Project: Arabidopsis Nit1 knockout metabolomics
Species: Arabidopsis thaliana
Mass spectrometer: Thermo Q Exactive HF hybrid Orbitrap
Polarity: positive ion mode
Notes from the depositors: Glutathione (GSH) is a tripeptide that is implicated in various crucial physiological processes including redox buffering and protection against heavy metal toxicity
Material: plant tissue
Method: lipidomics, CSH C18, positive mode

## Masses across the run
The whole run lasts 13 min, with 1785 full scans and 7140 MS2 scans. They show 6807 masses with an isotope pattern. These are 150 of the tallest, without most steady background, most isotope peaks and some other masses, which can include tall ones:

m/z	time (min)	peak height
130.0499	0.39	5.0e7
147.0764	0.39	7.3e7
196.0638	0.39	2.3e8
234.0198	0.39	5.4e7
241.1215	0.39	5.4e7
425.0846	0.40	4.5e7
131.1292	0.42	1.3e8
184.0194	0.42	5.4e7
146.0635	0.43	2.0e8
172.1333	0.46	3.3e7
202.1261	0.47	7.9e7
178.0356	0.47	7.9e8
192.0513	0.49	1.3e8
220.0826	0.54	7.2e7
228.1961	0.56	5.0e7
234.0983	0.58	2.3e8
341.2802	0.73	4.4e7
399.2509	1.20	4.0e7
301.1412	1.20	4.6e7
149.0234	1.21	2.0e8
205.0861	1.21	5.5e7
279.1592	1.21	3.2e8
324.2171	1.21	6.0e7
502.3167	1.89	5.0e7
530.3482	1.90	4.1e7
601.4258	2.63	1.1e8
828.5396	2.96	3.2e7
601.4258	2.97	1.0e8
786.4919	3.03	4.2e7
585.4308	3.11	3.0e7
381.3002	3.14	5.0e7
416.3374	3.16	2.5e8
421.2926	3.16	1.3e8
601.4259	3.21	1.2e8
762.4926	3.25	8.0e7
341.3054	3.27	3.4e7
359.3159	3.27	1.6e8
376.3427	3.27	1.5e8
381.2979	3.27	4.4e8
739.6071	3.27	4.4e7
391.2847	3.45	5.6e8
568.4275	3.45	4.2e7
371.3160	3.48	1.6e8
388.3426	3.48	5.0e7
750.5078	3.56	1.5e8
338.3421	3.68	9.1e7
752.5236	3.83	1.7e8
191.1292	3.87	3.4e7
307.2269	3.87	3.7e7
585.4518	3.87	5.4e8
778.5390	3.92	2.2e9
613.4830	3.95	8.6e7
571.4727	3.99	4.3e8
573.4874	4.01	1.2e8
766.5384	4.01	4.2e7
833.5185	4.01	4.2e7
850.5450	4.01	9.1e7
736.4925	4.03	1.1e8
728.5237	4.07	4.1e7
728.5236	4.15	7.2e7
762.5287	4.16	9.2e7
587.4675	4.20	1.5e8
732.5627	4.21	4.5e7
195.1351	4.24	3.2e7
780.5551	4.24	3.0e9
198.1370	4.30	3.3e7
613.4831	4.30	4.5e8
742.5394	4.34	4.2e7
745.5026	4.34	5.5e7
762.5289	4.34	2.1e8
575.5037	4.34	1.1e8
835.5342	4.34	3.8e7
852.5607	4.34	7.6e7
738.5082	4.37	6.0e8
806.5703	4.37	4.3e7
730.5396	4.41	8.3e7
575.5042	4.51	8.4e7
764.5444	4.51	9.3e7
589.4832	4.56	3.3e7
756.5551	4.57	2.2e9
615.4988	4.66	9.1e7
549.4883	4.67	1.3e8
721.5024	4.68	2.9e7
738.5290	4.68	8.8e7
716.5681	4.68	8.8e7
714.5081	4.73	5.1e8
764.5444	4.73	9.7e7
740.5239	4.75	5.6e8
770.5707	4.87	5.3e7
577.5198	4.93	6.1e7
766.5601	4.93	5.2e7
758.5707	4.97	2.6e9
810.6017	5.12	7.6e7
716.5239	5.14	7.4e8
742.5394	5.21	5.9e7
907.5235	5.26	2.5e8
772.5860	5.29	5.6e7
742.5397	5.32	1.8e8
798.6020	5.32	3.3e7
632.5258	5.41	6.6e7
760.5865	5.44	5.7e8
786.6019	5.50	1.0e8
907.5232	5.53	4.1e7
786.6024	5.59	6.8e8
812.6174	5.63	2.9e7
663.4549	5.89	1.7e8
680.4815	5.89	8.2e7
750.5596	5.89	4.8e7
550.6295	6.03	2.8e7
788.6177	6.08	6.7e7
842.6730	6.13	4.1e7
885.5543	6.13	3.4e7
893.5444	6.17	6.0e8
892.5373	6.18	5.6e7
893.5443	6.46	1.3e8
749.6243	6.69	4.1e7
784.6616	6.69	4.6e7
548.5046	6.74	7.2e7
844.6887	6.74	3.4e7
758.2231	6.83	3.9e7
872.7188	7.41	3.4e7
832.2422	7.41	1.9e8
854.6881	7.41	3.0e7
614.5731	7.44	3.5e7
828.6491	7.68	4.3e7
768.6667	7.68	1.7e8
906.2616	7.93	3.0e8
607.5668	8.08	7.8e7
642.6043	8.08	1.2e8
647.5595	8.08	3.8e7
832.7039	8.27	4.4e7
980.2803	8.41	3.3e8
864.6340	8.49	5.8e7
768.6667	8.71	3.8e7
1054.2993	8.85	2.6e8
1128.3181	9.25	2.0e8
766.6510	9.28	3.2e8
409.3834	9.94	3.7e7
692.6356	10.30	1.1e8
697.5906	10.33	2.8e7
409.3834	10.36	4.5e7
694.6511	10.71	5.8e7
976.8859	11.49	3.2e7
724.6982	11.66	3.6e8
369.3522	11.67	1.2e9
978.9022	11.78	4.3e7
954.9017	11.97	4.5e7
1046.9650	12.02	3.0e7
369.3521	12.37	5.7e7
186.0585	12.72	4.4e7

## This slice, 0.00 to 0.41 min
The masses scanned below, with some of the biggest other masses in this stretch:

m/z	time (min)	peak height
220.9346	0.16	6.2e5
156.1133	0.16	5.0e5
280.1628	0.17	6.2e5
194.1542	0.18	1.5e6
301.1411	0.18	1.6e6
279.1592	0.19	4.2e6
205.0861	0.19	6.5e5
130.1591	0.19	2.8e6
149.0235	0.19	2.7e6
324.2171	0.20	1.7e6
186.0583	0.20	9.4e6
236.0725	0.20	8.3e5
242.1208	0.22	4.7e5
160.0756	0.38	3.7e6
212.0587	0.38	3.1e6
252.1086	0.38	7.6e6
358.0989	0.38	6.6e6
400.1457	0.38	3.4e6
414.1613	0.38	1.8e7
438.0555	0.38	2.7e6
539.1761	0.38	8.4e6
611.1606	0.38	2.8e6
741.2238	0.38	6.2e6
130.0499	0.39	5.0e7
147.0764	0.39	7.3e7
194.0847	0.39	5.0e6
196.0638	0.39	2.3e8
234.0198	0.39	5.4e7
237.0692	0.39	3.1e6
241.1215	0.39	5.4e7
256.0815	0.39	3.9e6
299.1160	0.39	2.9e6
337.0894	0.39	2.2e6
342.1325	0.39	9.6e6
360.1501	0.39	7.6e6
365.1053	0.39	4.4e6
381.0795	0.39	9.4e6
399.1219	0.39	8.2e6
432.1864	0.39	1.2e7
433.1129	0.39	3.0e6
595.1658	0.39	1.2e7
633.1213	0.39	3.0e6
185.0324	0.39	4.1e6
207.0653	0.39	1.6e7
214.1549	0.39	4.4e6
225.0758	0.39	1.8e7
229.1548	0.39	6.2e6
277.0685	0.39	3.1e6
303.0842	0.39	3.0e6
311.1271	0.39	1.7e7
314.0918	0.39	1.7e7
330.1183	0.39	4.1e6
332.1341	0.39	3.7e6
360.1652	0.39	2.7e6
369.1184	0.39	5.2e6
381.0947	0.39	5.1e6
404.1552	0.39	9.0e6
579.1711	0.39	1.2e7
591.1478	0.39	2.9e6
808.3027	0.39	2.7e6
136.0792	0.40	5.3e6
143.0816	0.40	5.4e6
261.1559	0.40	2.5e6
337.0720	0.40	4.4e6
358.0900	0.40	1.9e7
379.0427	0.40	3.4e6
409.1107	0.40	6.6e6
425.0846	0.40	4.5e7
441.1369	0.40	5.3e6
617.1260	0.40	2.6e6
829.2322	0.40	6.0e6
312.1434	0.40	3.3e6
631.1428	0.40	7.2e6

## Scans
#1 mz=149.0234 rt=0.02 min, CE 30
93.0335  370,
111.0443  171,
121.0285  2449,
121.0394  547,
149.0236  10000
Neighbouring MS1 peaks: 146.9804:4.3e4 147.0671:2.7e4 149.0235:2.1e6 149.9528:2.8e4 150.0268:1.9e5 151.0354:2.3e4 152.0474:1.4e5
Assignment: Composition C8H5O3+; not identified further.
Peaks: 149.0236: C8H5O3+ (precursor); 121.0285: C7H5O2+ (loss of CO); 93.0335: C6H5O+ (loss of C2O2)

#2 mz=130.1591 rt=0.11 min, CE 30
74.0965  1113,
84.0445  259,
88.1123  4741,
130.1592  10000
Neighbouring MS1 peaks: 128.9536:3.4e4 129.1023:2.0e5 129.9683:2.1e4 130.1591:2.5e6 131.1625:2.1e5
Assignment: Composition C8H20N+; not identified further. Likely class: Organonitrogen compounds.
Peaks: 130.1592: C8H20N+ (precursor); 88.1123: C5H14N+ (loss of C3H6); 74.0965: C4H12N+ (loss of C4H8)

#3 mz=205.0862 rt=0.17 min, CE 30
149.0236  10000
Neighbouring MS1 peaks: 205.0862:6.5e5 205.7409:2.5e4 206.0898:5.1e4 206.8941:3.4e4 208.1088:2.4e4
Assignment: Composition C12H13O3+; not identified further.
Peaks: 149.0236: C8H5O3+ (loss of C4H8)

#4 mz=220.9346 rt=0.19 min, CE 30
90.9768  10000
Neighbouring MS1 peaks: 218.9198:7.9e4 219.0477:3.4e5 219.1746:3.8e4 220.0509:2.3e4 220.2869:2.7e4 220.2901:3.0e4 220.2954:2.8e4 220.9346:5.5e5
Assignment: Reads as inorganic or metal-containing ion.

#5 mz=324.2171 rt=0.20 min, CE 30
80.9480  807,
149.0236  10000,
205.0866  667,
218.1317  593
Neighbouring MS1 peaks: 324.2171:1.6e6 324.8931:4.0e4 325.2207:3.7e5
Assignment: Likely formula C18H26O4 ([M+NH4]+, ion C18H30NO4+). Likely class: Benzene and substituted derivatives.
Peaks: 149.0236: C8H5O3+
Possible structures for C18H26O4 [M+NH4]+ (probability): 0.12 1-O-butyl 2-O-hexyl benzene-1,2-dicarboxylate, CCCCCCOC(=O)c1ccccc1C(=O)OCCCC; 0.88 other

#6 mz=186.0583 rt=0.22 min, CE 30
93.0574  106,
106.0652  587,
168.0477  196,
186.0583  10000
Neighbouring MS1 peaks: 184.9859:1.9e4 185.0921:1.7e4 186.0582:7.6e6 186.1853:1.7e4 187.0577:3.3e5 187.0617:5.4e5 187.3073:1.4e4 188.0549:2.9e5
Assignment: Tentative composition C8H12NO2S+. This spectrum alone may not be enough to confirm it.
Peaks: 186.0583: C8H12NO2S+ (precursor); 168.0477: C8H10NOS+ (loss of H2O); 106.0652: C7H8N+ (loss of CH4O2S); 93.0574: C6H7N+•

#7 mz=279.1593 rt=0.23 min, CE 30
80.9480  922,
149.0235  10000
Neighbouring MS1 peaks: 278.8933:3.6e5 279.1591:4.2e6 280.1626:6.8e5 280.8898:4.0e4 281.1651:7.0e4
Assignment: Tentatively Dibutyl phthalate, CCCCOC(=O)c1ccccc1C(=O)OCCCC or a related isomer (C16H22O4, [M+H]+). Likely class: Benzene and substituted derivatives.
Peaks: 149.0235: C8H5O3+
Possible structures for C16H22O4 [M+H]+ (probability): 0.47 Dibutyl phthalate, CCCCOC(=O)c1ccccc1C(=O)OCCCC; 0.08 Diisobutyl phthalate, CC(C)COC(=O)c1ccccc1C(=O)OCC(C)C; 0.05 Octyl hydrogen phthalate, CCCCCCCCOC(=O)c1ccccc1C(=O)O; 0.40 other

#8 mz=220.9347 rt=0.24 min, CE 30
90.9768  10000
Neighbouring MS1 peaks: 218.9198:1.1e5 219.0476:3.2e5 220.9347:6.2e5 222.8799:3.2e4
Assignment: Reads as inorganic or metal-containing ion.

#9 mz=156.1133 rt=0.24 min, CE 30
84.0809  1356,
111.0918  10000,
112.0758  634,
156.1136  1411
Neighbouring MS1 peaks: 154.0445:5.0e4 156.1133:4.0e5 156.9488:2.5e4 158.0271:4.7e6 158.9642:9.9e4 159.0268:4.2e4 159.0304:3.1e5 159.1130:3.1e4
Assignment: Likely formula C7H13N3O ([M+H]+, ion C7H14N3O+). Likely class: Carboxylic acids and derivatives.
Peaks: 156.1136: C7H14N3O+ (precursor); 112.0758: C6H10NO+ (loss of CH4N2); 111.0918: C6H11N2+ (loss of CH3NO); 84.0809: C5H10N+ (loss of C2H4N2O)

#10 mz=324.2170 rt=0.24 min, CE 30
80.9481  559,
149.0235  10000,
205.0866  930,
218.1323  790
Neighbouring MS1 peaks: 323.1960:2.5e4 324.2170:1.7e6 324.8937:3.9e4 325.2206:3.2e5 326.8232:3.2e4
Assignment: Likely formula C18H26O4 ([M+NH4]+, ion C18H30NO4+). Likely class: Benzene and substituted derivatives.
Peaks: 149.0235: C8H5O3+
Possible structures for C18H26O4 [M+NH4]+ (probability): 0.12 1-O-butyl 2-O-hexyl benzene-1,2-dicarboxylate, CCCCCCOC(=O)c1ccccc1C(=O)OCCCC; 0.88 other

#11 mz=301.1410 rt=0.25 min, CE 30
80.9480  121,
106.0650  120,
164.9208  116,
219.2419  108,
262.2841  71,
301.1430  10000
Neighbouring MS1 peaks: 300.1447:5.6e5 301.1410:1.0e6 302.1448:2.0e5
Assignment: Composition C16H22NaO4+; not identified further. Another ion of the same compound would help confirm this.

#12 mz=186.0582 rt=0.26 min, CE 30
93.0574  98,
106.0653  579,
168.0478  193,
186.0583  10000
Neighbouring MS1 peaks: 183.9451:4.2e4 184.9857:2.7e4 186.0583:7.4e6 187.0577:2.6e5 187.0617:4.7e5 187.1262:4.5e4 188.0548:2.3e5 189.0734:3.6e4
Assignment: Tentative composition C8H12NO2S+. This spectrum alone may not be enough to confirm it.
Peaks: 186.0583: C8H12NO2S+ (precursor); 168.0478: C8H10NOS+ (loss of H2O); 106.0653: C7H8N+ (loss of CH4O2S); 93.0574: C6H7N+•

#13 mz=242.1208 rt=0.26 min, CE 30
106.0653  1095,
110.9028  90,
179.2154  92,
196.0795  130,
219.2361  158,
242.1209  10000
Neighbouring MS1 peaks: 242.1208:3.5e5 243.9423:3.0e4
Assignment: Likely formula C12H19NO2S ([M+H]+, ion C12H20NO2S+). A better scan would help confirm this.
Peaks: 242.1209: C12H20NO2S+ (precursor); 196.0795: C10H14NOS+ (loss of C2H6O); 106.0653: C7H8N+

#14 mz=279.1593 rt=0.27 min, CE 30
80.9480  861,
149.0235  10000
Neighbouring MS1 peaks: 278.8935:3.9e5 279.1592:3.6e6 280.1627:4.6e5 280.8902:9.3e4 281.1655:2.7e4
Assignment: Tentatively Dibutyl phthalate, CCCCOC(=O)c1ccccc1C(=O)OCCCC or a related isomer (C16H22O4, [M+H]+). Likely class: Benzene and substituted derivatives.
Peaks: 149.0235: C8H5O3+
Possible structures for C16H22O4 [M+H]+ (probability): 0.47 Dibutyl phthalate, CCCCOC(=O)c1ccccc1C(=O)OCCCC; 0.08 Diisobutyl phthalate, CC(C)COC(=O)c1ccccc1C(=O)OCC(C)C; 0.05 Octyl hydrogen phthalate, CCCCCCCCOC(=O)c1ccccc1C(=O)O; 0.40 other

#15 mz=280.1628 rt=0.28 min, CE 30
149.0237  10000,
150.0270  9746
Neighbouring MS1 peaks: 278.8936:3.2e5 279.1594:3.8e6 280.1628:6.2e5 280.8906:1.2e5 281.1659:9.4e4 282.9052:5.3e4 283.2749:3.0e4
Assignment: Tentatively Dibutyl phthalate, CCCCOC(=O)c1ccccc1C(=O)OCCCC or a related isomer (C16H22O4, [M+H]+). Likely class: Benzene and substituted derivatives. The selected precursor is its M+1 isotope peak.

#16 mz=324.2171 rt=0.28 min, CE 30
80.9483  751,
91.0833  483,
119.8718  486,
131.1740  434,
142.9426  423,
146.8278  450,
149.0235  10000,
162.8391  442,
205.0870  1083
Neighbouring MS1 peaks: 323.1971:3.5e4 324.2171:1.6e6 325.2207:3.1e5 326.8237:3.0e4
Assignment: Likely formula C18H26O4 ([M+NH4]+, ion C18H30NO4+). Likely class: Benzene and substituted derivatives. A better scan would help confirm this.
Peaks: 149.0235: C8H5O3+

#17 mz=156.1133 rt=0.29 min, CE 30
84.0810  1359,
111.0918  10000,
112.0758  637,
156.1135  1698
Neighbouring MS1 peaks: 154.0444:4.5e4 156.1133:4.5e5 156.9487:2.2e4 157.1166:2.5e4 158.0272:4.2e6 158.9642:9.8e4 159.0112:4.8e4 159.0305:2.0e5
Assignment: Likely formula C7H13N3O ([M+H]+, ion C7H14N3O+). Likely class: Carboxylic acids and derivatives.
Peaks: 156.1135: C7H14N3O+ (precursor); 112.0758: C6H10NO+ (loss of CH4N2); 111.0918: C6H11N2+ (loss of CH3NO); 84.0810: C5H10N+ (loss of C2H4N2O)

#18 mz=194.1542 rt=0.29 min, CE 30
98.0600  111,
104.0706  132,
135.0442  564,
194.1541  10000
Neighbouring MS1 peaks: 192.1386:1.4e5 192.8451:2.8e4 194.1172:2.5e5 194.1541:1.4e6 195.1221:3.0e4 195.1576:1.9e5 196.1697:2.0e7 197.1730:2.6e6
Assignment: Composition C12H20NO+; not identified further. Another ion of the same compound would help confirm this.

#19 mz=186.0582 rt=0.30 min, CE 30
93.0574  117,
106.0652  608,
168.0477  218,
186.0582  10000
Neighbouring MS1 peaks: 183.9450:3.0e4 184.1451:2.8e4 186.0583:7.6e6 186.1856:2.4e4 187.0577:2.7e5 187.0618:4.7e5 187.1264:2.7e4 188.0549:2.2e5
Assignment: Tentative composition C8H12NO2S+. This spectrum alone may not be enough to confirm it.
Peaks: 186.0582: C8H12NO2S+ (precursor); 168.0477: C8H10NOS+ (loss of H2O); 106.0652: C7H8N+ (loss of CH4O2S); 93.0574: C6H7N+•

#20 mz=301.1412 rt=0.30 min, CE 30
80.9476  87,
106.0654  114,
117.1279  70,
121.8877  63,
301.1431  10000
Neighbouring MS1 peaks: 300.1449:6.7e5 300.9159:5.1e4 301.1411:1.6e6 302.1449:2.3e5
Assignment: Composition C16H22NaO4+; not identified further. Another ion of the same compound would help confirm this.

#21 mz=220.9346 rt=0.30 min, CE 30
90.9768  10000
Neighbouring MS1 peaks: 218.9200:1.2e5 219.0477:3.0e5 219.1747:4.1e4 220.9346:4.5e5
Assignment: Reads as inorganic or metal-containing ion.

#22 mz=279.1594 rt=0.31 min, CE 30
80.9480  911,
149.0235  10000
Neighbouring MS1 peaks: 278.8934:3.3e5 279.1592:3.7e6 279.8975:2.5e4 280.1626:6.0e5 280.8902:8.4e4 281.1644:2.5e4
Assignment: Tentatively Dibutyl phthalate, CCCCOC(=O)c1ccccc1C(=O)OCCCC or a related isomer (C16H22O4, [M+H]+). Likely class: Benzene and substituted derivatives.
Peaks: 149.0235: C8H5O3+
Possible structures for C16H22O4 [M+H]+ (probability): 0.47 Dibutyl phthalate, CCCCOC(=O)c1ccccc1C(=O)OCCCC; 0.07 Diisobutyl phthalate, CC(C)COC(=O)c1ccccc1C(=O)OCC(C)C; 0.05 Octyl hydrogen phthalate, CCCCCCCCOC(=O)c1ccccc1C(=O)O; 0.41 other

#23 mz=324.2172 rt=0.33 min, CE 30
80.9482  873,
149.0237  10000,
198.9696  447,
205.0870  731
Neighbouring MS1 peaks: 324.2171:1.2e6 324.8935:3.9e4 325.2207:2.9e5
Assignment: Likely formula C18H26O4 ([M+NH4]+, ion C18H30NO4+). Likely class: Benzene and substituted derivatives.
Peaks: 149.0237: C8H5O3+
Possible structures for C18H26O4 [M+NH4]+ (probability): 0.12 1-O-butyl 2-O-hexyl benzene-1,2-dicarboxylate, CCCCCCOC(=O)c1ccccc1C(=O)OCCCC; 0.88 other

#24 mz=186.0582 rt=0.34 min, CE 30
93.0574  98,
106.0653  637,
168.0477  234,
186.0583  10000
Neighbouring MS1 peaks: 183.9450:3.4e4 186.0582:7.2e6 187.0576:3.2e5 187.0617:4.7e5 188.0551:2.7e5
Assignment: Tentative composition C8H12NO2S+. This spectrum alone may not be enough to confirm it.
Peaks: 186.0583: C8H12NO2S+ (precursor); 168.0477: C8H10NOS+ (loss of H2O); 106.0653: C7H8N+ (loss of CH4O2S); 93.0574: C6H7N+•

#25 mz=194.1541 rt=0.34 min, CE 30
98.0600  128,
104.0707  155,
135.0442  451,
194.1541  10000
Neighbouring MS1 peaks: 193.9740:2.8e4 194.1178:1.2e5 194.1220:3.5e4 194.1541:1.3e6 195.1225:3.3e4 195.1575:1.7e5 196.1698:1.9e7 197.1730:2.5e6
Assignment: Composition C12H20NO+; not identified further. Another ion of the same compound would help confirm this.

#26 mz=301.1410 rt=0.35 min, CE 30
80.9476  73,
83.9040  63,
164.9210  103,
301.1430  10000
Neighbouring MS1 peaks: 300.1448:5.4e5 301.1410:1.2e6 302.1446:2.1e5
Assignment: Composition C16H22NaO4+; not identified further. Another ion of the same compound would help confirm this.

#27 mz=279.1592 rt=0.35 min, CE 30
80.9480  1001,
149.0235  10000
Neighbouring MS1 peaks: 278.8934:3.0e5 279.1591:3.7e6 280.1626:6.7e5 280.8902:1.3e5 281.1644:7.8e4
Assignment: Likely formula C16H22O4 ([M+H]+, ion C16H23O4+). Likely class: Benzene and substituted derivatives.
Peaks: 149.0235: C8H5O3+

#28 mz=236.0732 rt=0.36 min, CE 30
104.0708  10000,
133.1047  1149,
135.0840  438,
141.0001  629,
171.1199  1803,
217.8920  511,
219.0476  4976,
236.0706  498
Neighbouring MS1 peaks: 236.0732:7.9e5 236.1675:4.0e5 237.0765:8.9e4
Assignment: Losses from the precursor: NH3 to 219.0476. Small ions: 104.0708 C4H10NO2+.

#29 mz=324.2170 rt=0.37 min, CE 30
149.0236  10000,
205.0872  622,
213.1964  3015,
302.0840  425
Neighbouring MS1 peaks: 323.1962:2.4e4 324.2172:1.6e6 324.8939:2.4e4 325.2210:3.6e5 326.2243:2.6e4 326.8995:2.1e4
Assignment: Tentative composition C18H30NO4+. Likely class: Benzene and substituted derivatives.
Peaks: 149.0236: C8H5O3+

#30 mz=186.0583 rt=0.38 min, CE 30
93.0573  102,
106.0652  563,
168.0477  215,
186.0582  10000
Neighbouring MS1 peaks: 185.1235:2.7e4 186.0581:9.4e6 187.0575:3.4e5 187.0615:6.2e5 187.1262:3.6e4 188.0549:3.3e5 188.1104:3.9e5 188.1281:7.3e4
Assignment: Tentative composition C8H12NO2S+. This spectrum alone may not be enough to confirm it.
Peaks: 186.0582: C8H12NO2S+ (precursor); 168.0477: C8H10NOS+ (loss of H2O); 106.0652: C7H8N+ (loss of CH4O2S); 93.0573: C6H7N+•

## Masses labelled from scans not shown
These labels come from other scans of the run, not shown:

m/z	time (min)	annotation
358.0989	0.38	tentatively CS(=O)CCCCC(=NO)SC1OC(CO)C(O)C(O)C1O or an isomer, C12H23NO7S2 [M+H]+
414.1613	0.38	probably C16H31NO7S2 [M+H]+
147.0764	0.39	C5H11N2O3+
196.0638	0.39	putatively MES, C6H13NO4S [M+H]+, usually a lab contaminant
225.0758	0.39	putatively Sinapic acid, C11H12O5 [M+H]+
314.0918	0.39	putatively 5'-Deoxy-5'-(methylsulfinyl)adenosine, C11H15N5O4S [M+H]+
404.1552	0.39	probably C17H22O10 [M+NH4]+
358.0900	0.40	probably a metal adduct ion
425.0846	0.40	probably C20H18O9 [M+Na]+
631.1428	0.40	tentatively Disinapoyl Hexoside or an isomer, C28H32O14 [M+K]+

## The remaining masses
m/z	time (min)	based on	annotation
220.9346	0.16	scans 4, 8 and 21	probably an inorganic or metal-containing ion
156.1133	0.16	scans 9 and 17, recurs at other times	probably C7H13N3O [M+H]+ (perhaps background, or a peak's tail)
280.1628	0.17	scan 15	perhaps an isotope peak of C16H23O4+
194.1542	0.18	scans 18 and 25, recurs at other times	probably C12H20NO+ (perhaps background, or a peak's tail)
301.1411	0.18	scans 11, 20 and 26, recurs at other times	probably C16H22NaO4+ (perhaps background, or a peak's tail)
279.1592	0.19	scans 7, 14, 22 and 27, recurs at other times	tentatively Dibutyl phthalate or an isomer, C16H22O4 [M+H]+, usually a lab contaminant (perhaps background, or a peak's tail)
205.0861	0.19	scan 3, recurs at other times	C12H13O3+ (perhaps background, or a peak's tail)
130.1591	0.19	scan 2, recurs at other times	C8H20N+ (perhaps background, or a peak's tail)
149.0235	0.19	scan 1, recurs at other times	C8H5O3+ (perhaps background, or a peak's tail)
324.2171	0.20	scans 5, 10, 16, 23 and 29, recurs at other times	probably C18H26O4 [M+NH4]+ (perhaps background, or a peak's tail)
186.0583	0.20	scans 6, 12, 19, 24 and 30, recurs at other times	tentatively C8H12NO2S+ (perhaps background, or a peak's tail)
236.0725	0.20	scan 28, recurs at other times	unknown (perhaps background, or a peak's tail)
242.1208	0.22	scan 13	probably C12H19NO2S [M+H]+
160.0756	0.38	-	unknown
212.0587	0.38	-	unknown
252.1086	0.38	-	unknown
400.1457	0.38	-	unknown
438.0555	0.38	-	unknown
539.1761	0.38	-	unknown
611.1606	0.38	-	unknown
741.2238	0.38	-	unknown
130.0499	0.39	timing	probably [M+H-NH3]+ of the molecule that gives 147.0764 (C5H10N2O3)
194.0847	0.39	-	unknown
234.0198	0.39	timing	probably [M+K]+ of the molecule that gives 196.0638 (putatively MES), usually a lab contaminant
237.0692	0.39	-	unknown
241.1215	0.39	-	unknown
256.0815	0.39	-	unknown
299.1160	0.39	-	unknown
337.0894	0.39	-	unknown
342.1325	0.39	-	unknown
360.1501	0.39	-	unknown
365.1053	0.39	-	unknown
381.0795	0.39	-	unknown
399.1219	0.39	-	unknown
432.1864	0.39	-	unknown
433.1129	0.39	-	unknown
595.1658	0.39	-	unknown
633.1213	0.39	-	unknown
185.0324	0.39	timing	probably [M+K]+ of the molecule that gives 147.0764 (C5H10N2O3)
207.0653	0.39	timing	probably [M+H-H2O]+ of the molecule that gives 225.0758 (putatively Sinapic acid)
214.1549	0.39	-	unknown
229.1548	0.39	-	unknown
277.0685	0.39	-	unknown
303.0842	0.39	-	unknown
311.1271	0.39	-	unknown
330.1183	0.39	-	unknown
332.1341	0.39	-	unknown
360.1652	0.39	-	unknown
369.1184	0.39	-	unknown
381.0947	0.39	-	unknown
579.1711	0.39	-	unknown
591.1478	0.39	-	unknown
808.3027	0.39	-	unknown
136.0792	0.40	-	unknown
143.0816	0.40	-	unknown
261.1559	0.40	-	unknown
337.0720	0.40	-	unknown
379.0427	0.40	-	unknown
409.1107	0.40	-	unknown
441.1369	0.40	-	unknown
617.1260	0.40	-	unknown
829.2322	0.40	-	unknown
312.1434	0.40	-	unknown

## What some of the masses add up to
- At 0.39 min, 2 masses probably come from one molecule, putatively MES (C6H13NO4S), usually a lab contaminant: 196.0638 [M+H]+ and 234.0198 [M+K]+.
- At 0.39 min, 3 masses probably come from one molecule, C5H10N2O3: 147.0764 [M+H]+, 185.0324 [M+K]+ and 130.0499 [M+H-NH3]+.
- At 0.39 min, 2 masses probably come from one molecule, putatively Sinapic acid (C11H12O5): 225.0758 [M+H]+ and 207.0653 [M+H-H2O]+.